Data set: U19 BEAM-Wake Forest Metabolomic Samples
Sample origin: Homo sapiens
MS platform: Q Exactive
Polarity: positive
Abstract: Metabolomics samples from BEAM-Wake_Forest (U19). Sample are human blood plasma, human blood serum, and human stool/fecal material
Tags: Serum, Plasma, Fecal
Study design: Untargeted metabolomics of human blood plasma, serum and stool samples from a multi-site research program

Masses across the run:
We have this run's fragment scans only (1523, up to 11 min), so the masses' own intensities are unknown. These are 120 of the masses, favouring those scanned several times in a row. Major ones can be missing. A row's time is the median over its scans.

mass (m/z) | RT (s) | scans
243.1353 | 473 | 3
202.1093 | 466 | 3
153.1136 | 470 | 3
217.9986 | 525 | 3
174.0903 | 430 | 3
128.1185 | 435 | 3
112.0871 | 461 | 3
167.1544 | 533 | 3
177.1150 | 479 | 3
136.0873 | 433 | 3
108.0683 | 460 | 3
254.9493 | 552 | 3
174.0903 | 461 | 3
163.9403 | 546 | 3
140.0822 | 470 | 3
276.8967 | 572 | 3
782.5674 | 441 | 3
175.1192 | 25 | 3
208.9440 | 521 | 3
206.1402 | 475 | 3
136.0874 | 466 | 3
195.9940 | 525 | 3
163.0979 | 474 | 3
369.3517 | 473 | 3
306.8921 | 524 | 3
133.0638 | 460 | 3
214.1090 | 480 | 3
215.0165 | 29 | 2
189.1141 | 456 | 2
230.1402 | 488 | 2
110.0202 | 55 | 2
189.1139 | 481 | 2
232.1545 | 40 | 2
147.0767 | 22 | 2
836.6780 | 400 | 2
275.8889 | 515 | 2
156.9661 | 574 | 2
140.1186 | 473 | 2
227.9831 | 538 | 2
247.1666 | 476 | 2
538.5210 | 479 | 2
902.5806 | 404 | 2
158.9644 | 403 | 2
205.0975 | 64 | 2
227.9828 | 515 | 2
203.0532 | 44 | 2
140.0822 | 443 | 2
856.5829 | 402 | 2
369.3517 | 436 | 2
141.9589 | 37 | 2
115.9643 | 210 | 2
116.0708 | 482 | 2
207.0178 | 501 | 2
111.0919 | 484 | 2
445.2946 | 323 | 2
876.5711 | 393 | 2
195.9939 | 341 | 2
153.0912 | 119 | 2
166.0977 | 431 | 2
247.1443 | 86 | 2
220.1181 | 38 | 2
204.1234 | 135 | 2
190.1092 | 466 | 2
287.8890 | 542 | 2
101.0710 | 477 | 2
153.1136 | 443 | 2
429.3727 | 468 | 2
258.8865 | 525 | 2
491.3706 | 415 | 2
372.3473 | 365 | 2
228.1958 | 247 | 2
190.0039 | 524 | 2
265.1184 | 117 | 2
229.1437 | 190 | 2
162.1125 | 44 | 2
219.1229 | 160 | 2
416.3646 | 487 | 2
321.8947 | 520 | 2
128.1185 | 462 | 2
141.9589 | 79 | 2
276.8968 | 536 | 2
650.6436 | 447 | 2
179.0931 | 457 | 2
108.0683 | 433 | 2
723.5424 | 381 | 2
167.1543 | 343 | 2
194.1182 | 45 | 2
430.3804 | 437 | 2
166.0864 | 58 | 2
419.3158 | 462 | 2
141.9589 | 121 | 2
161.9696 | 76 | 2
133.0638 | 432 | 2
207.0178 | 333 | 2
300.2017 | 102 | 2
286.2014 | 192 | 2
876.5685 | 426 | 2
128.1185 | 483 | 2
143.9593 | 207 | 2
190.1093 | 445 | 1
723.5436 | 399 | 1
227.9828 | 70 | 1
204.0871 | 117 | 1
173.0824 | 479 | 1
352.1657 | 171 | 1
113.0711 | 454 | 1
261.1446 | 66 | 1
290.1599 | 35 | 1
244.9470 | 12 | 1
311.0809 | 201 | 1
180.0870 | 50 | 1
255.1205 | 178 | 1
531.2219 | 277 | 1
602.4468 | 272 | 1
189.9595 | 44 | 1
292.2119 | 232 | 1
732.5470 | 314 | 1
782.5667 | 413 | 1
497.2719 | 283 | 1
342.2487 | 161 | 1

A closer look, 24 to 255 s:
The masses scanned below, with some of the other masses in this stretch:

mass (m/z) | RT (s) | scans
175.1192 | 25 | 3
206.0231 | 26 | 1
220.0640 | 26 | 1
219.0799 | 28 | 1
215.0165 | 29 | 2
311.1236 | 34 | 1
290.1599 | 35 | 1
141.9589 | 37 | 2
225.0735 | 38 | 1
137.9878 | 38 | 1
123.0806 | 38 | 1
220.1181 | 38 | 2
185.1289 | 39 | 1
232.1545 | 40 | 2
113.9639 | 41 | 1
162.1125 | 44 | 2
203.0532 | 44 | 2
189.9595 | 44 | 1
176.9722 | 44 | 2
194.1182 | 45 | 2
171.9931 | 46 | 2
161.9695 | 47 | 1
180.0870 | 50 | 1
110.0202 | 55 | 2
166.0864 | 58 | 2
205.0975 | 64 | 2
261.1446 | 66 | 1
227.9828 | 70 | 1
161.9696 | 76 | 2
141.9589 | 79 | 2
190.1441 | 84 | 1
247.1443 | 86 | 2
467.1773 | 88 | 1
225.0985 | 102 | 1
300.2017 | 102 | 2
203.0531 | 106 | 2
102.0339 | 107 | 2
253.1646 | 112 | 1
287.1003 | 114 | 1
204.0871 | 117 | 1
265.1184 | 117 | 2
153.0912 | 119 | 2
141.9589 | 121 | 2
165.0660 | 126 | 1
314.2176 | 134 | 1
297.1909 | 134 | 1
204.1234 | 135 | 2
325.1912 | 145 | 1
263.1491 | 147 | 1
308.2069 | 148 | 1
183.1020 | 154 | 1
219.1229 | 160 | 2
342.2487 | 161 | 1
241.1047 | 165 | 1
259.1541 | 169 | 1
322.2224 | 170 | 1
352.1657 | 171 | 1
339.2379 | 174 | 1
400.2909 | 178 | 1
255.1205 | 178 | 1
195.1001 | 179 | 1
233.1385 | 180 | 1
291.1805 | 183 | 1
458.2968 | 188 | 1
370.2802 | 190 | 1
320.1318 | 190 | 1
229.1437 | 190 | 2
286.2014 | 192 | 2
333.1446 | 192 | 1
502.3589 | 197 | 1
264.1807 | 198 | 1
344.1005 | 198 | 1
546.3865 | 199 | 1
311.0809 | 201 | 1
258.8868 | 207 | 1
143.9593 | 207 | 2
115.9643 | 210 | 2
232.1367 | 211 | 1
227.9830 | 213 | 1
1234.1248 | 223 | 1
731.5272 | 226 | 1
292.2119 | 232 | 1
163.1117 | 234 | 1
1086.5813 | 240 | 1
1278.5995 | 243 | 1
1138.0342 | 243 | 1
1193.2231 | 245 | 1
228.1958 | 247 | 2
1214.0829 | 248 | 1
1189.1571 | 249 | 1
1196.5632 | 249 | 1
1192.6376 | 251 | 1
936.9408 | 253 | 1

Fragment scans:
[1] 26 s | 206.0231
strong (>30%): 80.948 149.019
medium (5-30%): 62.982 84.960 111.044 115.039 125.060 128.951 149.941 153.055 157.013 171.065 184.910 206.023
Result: Low-mass fragments fit 125.060 C7H9O2+, 115.039 C5H7O3+, 111.044 C6H7O2+. Formula: undetermined. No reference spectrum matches.

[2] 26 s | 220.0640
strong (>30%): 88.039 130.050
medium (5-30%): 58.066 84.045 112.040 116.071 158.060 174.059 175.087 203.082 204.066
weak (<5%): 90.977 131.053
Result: Ion C8H14NO4S+, likely [M+H]+ of C8H13NO4S; structure open. (p = 0.97).
Peak formulas, by exact mass: 58.066: C3H8N+ (loss of C5H6O4S) | 84.045: C4H6NO+ (loss of C4H8O3S) | 88.039: C3H6NO2+ (loss of C5H8O2S) | 112.040: C5H6NO2+ (loss of C3H8O2S) | 116.071: C5H10NO2+ (loss of C3H4O2S) | 130.050: C5H8NO3+ (loss of C3H6OS) | 174.059: C7H12NO2S+ (loss of CH2O2)
Candidates for C8H13NO4S [M+H]+, with the chance of each: N-acetyl-S-(1Z)-propenyl-cysteine-sulfoxide, CC=CS(=O)CC(NC(C)=O)C(=O)O, p=0.19 | not listed, p=0.81

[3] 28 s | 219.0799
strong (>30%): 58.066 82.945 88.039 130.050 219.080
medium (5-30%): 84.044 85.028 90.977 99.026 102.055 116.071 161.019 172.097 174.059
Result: Ion C8H15N2O3S+, likely [M+H]+ of C8H14N2O3S; structure open. (p = 0.82).
Peak formulas, by exact mass: 58.066: C3H8N+ (loss of C5H7NO3S) | 84.044: C4H6NO+ (loss of C4H9NO2S) | 85.028: C4H5O2+ (loss of C4H10N2OS) | 88.039: C3H6NO2+ (loss of C5H9NOS) | 99.026: C5H7S+ (loss of C3H8N2O3) | 102.055: C4H8NO2+ (loss of C4H7NOS) | 116.071: C5H10NO2+ (loss of C3H5NOS) | 130.050: C5H8NO3+ (loss of C3H7NS) | 172.097: C8H14NO3+ (loss of HNS) | 174.059: C7H12NO2S+ (loss of CH3NO) | 219.080: C8H15N2O3S+ precursor

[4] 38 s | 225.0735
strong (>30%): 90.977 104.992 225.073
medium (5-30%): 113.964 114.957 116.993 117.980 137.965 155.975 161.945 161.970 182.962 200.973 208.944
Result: Tentative composition C9H14NaO5+. Another ion of the same compound would help confirm this. Much of the strong signal is not assigned to this ion.

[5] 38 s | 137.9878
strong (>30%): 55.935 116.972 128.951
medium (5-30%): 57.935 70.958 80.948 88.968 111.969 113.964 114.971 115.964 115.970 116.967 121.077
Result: Likely inorganic or metal-containing ion. (p = 0.80)

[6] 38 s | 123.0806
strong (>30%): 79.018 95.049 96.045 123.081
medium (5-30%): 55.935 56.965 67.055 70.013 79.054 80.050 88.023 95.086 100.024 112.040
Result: Ion C8H11O+, likely [M+H]+ of C8H10O; structure open.

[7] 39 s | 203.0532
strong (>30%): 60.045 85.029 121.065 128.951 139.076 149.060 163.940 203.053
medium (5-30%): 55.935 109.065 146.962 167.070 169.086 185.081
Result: Low-mass fragments fit 85.029 C4H5O2+, 60.045 C2H6NO+. Formula: undetermined. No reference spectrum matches.

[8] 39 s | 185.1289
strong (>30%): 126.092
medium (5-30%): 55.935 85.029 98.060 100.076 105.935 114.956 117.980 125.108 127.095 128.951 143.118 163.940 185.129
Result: [M+H]+ of C9H16N2O2; best candidate, uncertain: N-[3-(2-oxopyrrolidin-1-yl)propyl]acetamide, CC(=O)NCCCN1CCCC1=O. (p = 0.64).
Peak formulas, by exact mass: 85.029: C4H5O2+ (loss of C5H12N2) | 98.060: C5H8NO+ (loss of C4H9NO) | 100.076: C5H10NO+ (loss of C4H7NO) | 125.108: C7H13N2+ (loss of C2H4O2) | 126.092: C7H12NO+ (loss of C2H5NO) | 143.118: C7H15N2O+ (loss of C2H2O) | 185.129: C9H17N2O2+ precursor
Candidates for C9H16N2O2 [M+H]+, with the chance of each: N-[3-(2-oxopyrrolidin-1-yl)propyl]acetamide, CC(=O)NCCCN1CCCC1=O, p=0.64 | not listed, p=0.36

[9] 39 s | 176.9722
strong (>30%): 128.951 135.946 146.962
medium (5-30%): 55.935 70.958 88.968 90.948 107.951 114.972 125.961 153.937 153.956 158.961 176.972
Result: Likely inorganic or metal-containing ion. (p = 0.80)

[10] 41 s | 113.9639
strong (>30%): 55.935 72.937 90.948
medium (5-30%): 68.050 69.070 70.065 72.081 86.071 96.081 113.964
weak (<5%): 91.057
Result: Probably not a sample metabolite as such: iron adduct ion, FeC2H4NO+. (p = 0.97)

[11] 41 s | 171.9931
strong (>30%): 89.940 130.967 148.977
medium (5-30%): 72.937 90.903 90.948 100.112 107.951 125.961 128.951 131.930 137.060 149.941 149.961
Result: Likely inorganic or metal-containing ion. (p = 0.80)

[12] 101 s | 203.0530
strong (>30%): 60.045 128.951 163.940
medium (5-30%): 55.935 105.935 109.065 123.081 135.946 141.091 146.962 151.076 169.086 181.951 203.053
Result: Tentative composition C6H12NaO6+. Another ion of the same compound would help confirm this. Much of the strong signal is not assigned to this ion.

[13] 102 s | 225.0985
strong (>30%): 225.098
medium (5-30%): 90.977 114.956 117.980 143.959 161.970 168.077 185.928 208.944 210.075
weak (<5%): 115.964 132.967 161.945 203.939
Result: The ion is C9H13N4O3+. This scan alone may not settle the call.

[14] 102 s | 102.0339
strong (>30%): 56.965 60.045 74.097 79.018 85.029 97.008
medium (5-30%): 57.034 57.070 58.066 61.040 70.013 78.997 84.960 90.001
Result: Formula: undetermined. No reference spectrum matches.

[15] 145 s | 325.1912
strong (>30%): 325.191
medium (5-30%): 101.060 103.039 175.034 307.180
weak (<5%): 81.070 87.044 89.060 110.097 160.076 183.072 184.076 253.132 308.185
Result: The ion is C20H25N2O2+. (p = 0.92).
Peak formulas, by exact mass: 81.070: C6H9+ | 87.044: C4H7O2+ | 101.060: C5H9O2+ | 110.097: C7H12N+ | 160.076: C10H10NO+ (loss of C10H15NO) | 184.076: C12H10NO+ (loss of C8H15NO) | 307.180: C20H23N2O+ (loss of H2O) | 325.191: C20H25N2O2+ precursor

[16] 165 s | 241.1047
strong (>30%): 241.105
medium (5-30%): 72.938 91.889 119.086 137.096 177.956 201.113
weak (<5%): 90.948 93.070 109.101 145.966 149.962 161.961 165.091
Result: Ion C10H18NaO5+, likely [M+Na]+ of C10H18O5; structure open. Another ion of the same compound would help confirm this. (p = 0.93).
Peak formulas, by exact mass: 93.070: C7H9+ | 109.101: C8H13+ (loss of C2H5NaO5) | 119.086: C9H11+ | 137.096: C9H13O+ | 165.091: C10H13O2+ | 201.113: C10H17O4+ (loss of HNaO) | 241.105: C10H18NaO5+ precursor

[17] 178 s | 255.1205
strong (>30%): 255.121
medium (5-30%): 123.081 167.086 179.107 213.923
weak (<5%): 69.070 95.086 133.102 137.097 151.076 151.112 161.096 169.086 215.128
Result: Ion C11H20NaO5+, likely [M+Na]+ of C11H20O5; structure open. Another ion of the same compound would help confirm this. (p = 0.93).
Peak formulas, by exact mass: 69.070: C5H9+ (loss of C6H11NaO5) | 95.086: C7H11+ (loss of C4H9NaO5) | 123.081: C8H11O+ | 133.102: C10H13+ | 137.097: C9H13O+ | 151.076: C9H11O2+ | 151.112: C10H15O+ | 161.096: C11H13O+ | 169.086: C9H13O3+ | 179.107: C11H15O2+ | 215.128: C11H19O4+ (loss of HNaO) | 255.121: C11H20NaO5+ precursor

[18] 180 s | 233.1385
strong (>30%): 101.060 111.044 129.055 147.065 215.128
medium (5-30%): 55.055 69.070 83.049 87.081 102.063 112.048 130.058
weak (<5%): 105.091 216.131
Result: Comes out with scan 17, and the two masses fit one molecule, C11H20O5, as [M+Na]+ there and [M+H]+ here. [M+H]+ of C11H20O5; best candidate, uncertain: neopentyl glycol adipate, CC(C)(CO)COC(=O)CCCCC(=O)O. (p = 0.51).
Peak formulas, by exact mass: 55.055: C4H7+ (loss of C7H14O5) | 69.070: C5H9+ (loss of C6H12O5) | 83.049: C5H7O+ (loss of C6H14O4) | 87.081: C5H11O+ (loss of C6H10O4) | 101.060: C5H9O2+ (loss of C6H12O3) | 105.091: C5H13O2+ (loss of C6H8O3) | 111.044: C6H7O2+ | 129.055: C6H9O3+ (loss of C5H12O2) | 147.065: C6H11O4+ (loss of C5H10O) | 215.128: C11H19O4+ (loss of H2O)
Candidates for C11H20O5 [M+H]+, with the chance of each: neopentyl glycol adipate, CC(C)(CO)COC(=O)CCCCC(=O)O, p=0.51 | 6-(3-hydroxypentoxy)-6-oxohexanoic acid, CCC(O)CCOC(=O)CCCCC(=O)O, p=0.04 | not listed, p=0.45

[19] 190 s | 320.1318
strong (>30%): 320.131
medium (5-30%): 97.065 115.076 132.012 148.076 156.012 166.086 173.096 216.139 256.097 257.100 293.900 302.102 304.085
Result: Low-mass fragments fit 115.076 C6H11O2+, 97.065 C6H9O+. Formula: undetermined. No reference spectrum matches.

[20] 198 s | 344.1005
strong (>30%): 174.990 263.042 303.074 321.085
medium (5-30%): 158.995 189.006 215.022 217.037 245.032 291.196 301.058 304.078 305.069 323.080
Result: Likely metal adduct ion. (p = 0.62)

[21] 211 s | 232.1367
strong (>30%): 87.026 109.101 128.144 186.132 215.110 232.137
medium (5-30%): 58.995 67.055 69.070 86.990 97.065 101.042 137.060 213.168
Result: Ion C11H22NO2S+, likely [M+H]+ of C11H21NO2S; structure open. (p = 0.98).
Peak formulas, by exact mass: 58.995: C2H3S+ (loss of C9H19NO2) | 67.055: C5H7+ (loss of C6H15NO2S) | 69.070: C5H9+ (loss of C6H13NO2S) | 86.990: C3H3OS+ (loss of C8H19NO) | 87.026: C4H7S+ (loss of C7H15NO2) | 97.065: C6H9O+ (loss of C5H13NOS) | 101.042: C5H9S+ (loss of C6H13NO2) | 109.101: C8H13+ (loss of C3H9NO2S) | 128.144: C8H18N+ (loss of C3H4O2S) | 186.132: C10H20NS+ (loss of CH2O2) | 215.110: C11H19O2S+ (loss of NH3) | 232.137: C11H22NO2S+ precursor
Candidates for C11H21NO2S [M+H]+, with the chance of each: 2-heptyl-1,3-thiazolidine-4-carboxylic acid, CCCCCCCC1NC(C(=O)O)CS1, p=0.48 | not listed, p=0.52

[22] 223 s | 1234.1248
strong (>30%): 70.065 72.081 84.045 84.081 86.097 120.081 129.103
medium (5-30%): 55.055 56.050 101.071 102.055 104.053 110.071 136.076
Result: Low-mass fragments fit 136.076 C8H10NO+, 129.103 C6H13N2O+, 120.081 C8H10N+, 110.071 C5H8N3+, 102.055 C4H8NO2+, 101.071 C4H9N2O+, 86.097 C5H12N+, 84.081 C5H10N+, 84.045 C4H6NO+, 72.081 C4H10N+, 70.065 C4H8N+, 56.050 C3H6N+, 55.055 C4H7+. Formula: undetermined. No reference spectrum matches.

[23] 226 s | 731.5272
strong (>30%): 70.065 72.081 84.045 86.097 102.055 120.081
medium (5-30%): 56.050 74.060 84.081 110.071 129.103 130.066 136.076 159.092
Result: Low-mass fragments fit 159.092 C10H11N2+, 136.076 C8H10NO+, 130.066 C9H8N+, 129.103 C6H13N2O+, 120.081 C8H10N+, 110.071 C5H8N3+, 102.055 C4H8NO2+, 86.097 C5H12N+, 84.081 C5H10N+, 84.045 C4H6NO+, 74.060 C3H8NO+, 72.081 C4H10N+, 70.065 C4H8N+, 56.050 C3H6N+. Tentative formulas, best first: C36H71N6O9+, score 0.24. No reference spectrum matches.

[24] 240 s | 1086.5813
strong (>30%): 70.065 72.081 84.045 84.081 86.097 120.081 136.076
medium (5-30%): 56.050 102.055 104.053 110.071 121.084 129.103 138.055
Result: Low-mass fragments fit 138.055 C7H8NO2+, 136.076 C8H10NO+, 129.103 C6H13N2O+, 120.081 C8H10N+, 110.071 C5H8N3+, 102.055 C4H8NO2+, 86.097 C5H12N+, 84.081 C5H10N+, 84.045 C4H6NO+, 72.081 C4H10N+, 70.065 C4H8N+, 56.050 C3H6N+. Formula: undetermined. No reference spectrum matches.

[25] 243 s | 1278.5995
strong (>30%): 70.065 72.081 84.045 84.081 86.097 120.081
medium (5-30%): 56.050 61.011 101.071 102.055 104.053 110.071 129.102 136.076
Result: Low-mass fragments fit 136.076 C8H10NO+, 129.102 C6H13N2O+, 120.081 C8H10N+, 110.071 C5H8N3+, 102.055 C4H8NO2+, 101.071 C4H9N2O+, 86.097 C5H12N+, 84.081 C5H10N+, 84.045 C4H6NO+, 72.081 C4H10N+, 70.065 C4H8N+, 56.050 C3H6N+. Formula: undetermined. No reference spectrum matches.

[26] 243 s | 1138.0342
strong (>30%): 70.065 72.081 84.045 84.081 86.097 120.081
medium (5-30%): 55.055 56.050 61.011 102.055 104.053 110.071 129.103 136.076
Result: Low-mass fragments fit 136.076 C8H10NO+, 129.103 C6H13N2O+, 120.081 C8H10N+, 110.071 C5H8N3+, 102.055 C4H8NO2+, 86.097 C5H12N+, 84.081 C5H10N+, 84.045 C4H6NO+, 72.081 C4H10N+, 70.065 C4H8N+, 56.050 C3H6N+, 55.055 C4H7+. Formula: undetermined. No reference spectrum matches.

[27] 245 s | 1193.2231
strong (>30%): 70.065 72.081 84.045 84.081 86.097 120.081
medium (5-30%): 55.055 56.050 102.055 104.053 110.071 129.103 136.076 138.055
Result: Low-mass fragments fit 138.055 C7H8NO2+, 136.076 C8H10NO+, 129.103 C6H13N2O+, 120.081 C8H10N+, 110.071 C5H8N3+, 102.055 C4H8NO2+, 86.097 C5H12N+, 84.081 C5H10N+, 84.045 C4H6NO+, 72.081 C4H10N+, 70.065 C4H8N+, 56.050 C3H6N+, 55.055 C4H7+. Formula: undetermined. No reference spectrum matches.

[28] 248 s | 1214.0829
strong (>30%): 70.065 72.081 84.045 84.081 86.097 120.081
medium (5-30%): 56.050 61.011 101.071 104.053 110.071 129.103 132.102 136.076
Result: Low-mass fragments fit 136.076 C8H10NO+, 132.102 C6H14NO2+, 129.103 C6H13N2O+, 120.081 C8H10N+, 110.071 C5H8N3+, 101.071 C4H9N2O+, 86.097 C5H12N+, 84.081 C5H10N+, 84.045 C4H6NO+, 72.081 C4H10N+, 70.065 C4H8N+, 56.050 C3H6N+. Formula: undetermined. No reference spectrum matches.

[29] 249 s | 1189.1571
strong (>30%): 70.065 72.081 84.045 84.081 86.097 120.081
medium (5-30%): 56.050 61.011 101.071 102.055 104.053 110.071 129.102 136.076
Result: Low-mass fragments fit 136.076 C8H10NO+, 129.102 C6H13N2O+, 120.081 C8H10N+, 110.071 C5H8N3+, 102.055 C4H8NO2+, 101.071 C4H9N2O+, 86.097 C5H12N+, 84.081 C5H10N+, 84.045 C4H6NO+, 72.081 C4H10N+, 70.065 C4H8N+, 56.050 C3H6N+. Formula: undetermined. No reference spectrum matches.

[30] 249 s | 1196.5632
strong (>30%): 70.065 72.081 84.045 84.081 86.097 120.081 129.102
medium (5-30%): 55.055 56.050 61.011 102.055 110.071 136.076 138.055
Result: Low-mass fragments fit 138.055 C7H8NO2+, 136.076 C8H10NO+, 129.102 C6H13N2O+, 120.081 C8H10N+, 110.071 C5H8N3+, 102.055 C4H8NO2+, 86.097 C5H12N+, 84.081 C5H10N+, 84.045 C4H6NO+, 72.081 C4H10N+, 70.065 C4H8N+, 56.050 C3H6N+, 55.055 C4H7+. Formula: undetermined. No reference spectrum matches.

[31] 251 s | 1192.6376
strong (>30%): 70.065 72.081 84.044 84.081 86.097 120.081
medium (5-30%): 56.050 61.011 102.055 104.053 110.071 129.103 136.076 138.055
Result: Low-mass fragments fit 138.055 C7H8NO2+, 136.076 C8H10NO+, 129.103 C6H13N2O+, 120.081 C8H10N+, 110.071 C5H8N3+, 102.055 C4H8NO2+, 86.097 C5H12N+, 84.081 C5H10N+, 84.044 C4H6NO+, 72.081 C4H10N+, 70.065 C4H8N+, 56.050 C3H6N+. Formula: undetermined. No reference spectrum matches.

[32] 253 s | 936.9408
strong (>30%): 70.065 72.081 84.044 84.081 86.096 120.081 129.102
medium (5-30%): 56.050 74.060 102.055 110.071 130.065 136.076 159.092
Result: Low-mass fragments fit 159.092 C10H11N2+, 136.076 C8H10NO+, 130.065 C9H8N+, 129.102 C6H13N2O+, 120.081 C8H10N+, 110.071 C5H8N3+, 102.055 C4H8NO2+, 86.096 C5H12N+, 84.081 C5H10N+, 84.044 C4H6NO+, 74.060 C3H8NO+, 72.081 C4H10N+, 70.065 C4H8N+, 56.050 C3H6N+. Formula: undetermined. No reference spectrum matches.

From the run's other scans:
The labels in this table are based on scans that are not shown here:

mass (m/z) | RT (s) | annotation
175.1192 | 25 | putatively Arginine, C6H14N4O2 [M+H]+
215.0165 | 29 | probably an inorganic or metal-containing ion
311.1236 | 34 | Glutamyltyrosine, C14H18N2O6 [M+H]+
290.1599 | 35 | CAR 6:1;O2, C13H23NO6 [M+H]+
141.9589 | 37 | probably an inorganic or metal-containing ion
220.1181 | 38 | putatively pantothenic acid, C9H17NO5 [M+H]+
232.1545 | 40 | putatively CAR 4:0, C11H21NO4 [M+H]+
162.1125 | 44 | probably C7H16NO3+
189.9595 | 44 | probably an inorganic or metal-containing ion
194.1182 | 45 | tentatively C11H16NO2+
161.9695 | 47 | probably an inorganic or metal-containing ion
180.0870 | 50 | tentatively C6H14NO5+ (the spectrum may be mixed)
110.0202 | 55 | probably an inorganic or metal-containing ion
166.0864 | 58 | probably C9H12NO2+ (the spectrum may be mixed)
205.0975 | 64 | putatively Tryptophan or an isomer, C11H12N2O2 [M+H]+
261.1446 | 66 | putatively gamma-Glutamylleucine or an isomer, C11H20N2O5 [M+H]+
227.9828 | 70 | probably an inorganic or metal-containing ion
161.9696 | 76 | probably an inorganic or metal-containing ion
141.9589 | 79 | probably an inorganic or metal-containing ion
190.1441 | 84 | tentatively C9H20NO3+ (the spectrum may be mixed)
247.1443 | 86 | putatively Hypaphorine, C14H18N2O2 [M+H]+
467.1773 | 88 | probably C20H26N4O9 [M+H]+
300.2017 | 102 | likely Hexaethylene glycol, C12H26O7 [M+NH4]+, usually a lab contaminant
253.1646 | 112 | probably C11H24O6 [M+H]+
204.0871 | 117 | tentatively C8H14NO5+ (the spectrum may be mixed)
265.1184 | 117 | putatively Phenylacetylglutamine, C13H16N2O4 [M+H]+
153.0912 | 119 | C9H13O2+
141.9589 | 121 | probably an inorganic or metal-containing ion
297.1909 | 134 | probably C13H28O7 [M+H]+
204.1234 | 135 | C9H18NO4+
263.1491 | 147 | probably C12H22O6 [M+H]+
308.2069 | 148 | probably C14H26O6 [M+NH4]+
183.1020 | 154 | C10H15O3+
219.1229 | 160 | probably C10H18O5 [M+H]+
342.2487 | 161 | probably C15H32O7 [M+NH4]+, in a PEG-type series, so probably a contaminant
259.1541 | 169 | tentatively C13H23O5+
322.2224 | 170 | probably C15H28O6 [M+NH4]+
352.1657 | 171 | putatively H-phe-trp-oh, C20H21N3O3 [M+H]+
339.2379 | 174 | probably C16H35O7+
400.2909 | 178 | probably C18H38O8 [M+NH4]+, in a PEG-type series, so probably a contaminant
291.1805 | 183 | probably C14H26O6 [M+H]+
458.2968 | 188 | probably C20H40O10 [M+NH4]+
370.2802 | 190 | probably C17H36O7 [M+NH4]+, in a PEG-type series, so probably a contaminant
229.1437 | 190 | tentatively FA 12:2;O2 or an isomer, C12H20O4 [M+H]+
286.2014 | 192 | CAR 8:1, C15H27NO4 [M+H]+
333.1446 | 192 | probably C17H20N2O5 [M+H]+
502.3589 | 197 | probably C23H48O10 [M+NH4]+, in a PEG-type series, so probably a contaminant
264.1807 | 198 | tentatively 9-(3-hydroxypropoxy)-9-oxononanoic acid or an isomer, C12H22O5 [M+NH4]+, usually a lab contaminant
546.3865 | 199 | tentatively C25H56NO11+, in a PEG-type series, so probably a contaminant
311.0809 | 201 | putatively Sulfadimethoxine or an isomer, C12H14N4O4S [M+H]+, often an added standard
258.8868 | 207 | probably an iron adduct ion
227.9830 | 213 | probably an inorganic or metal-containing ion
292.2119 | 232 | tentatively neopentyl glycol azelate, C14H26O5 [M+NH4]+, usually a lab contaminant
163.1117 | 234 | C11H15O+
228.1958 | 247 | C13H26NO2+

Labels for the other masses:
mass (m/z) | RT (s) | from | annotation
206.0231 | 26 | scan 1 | unknown
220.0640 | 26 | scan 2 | probably C8H13NO4S [M+H]+
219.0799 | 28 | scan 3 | probably C8H14N2O3S [M+H]+
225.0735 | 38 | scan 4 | tentatively C9H14NaO5+ (the spectrum may be mixed)
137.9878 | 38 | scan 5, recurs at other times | probably an inorganic or metal-containing ion (perhaps background, or a peak's tail)
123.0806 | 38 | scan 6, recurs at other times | probably C8H10O [M+H]+ (perhaps background, or a peak's tail)
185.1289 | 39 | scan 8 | tentatively N-[3-(2-oxopyrrolidin-1-yl)propyl]acetamide, C9H16N2O2 [M+H]+
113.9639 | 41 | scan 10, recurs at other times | probably an iron adduct ion (perhaps background, or a peak's tail)
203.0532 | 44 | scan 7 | unknown
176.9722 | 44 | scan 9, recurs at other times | probably an inorganic or metal-containing ion (perhaps background, or a peak's tail)
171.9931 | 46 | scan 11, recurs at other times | probably an inorganic or metal-containing ion (perhaps background, or a peak's tail)
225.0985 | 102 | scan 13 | probably C9H13N4O3+
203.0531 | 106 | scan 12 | tentatively C6H12NaO6+ (the spectrum may be mixed)
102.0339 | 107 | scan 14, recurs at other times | unknown (perhaps background, or a peak's tail)
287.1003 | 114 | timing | probably [M+Na]+ of the molecule that gives 265.1184 (putatively Phenylacetylglutamine)
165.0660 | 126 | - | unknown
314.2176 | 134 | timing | probably [M+NH4]+ of the molecule that gives 297.1909 (C13H28O7)
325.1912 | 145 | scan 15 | C20H25N2O2+
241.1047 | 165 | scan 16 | probably C10H18O5 [M+Na]+
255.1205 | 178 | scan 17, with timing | probably [M+Na]+ of the molecule that gives 233.1385 (tentatively neopentyl glycol adipate), usually a lab contaminant
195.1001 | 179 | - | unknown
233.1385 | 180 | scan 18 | tentatively neopentyl glycol adipate, C11H20O5 [M+H]+, usually a lab contaminant
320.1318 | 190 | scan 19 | unknown
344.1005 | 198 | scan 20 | probably a metal adduct ion
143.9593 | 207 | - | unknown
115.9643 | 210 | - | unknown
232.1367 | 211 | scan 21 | probably C11H21NO2S [M+H]+
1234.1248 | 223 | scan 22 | unknown
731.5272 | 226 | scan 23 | unknown
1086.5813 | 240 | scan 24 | unknown
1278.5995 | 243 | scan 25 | unknown
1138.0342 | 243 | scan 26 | unknown
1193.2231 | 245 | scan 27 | unknown
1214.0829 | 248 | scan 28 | unknown
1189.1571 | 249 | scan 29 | unknown
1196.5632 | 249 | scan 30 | unknown
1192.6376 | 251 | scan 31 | unknown
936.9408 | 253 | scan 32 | unknown

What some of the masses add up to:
- At 117 s, 2 masses probably come from one molecule, putatively Phenylacetylglutamine (C13H16N2O4): 265.1184 [M+H]+ and 287.1003 [M+Na]+.
- At 134 s, 2 masses probably come from one molecule, C13H28O7: 297.1909 [M+H]+ and 314.2176 [M+NH4]+.
- At 180 s, 2 masses probably come from one molecule, tentatively neopentyl glycol adipate (C11H20O5), usually a lab contaminant: 233.1385 [M+H]+ and 255.1205 [M+Na]+.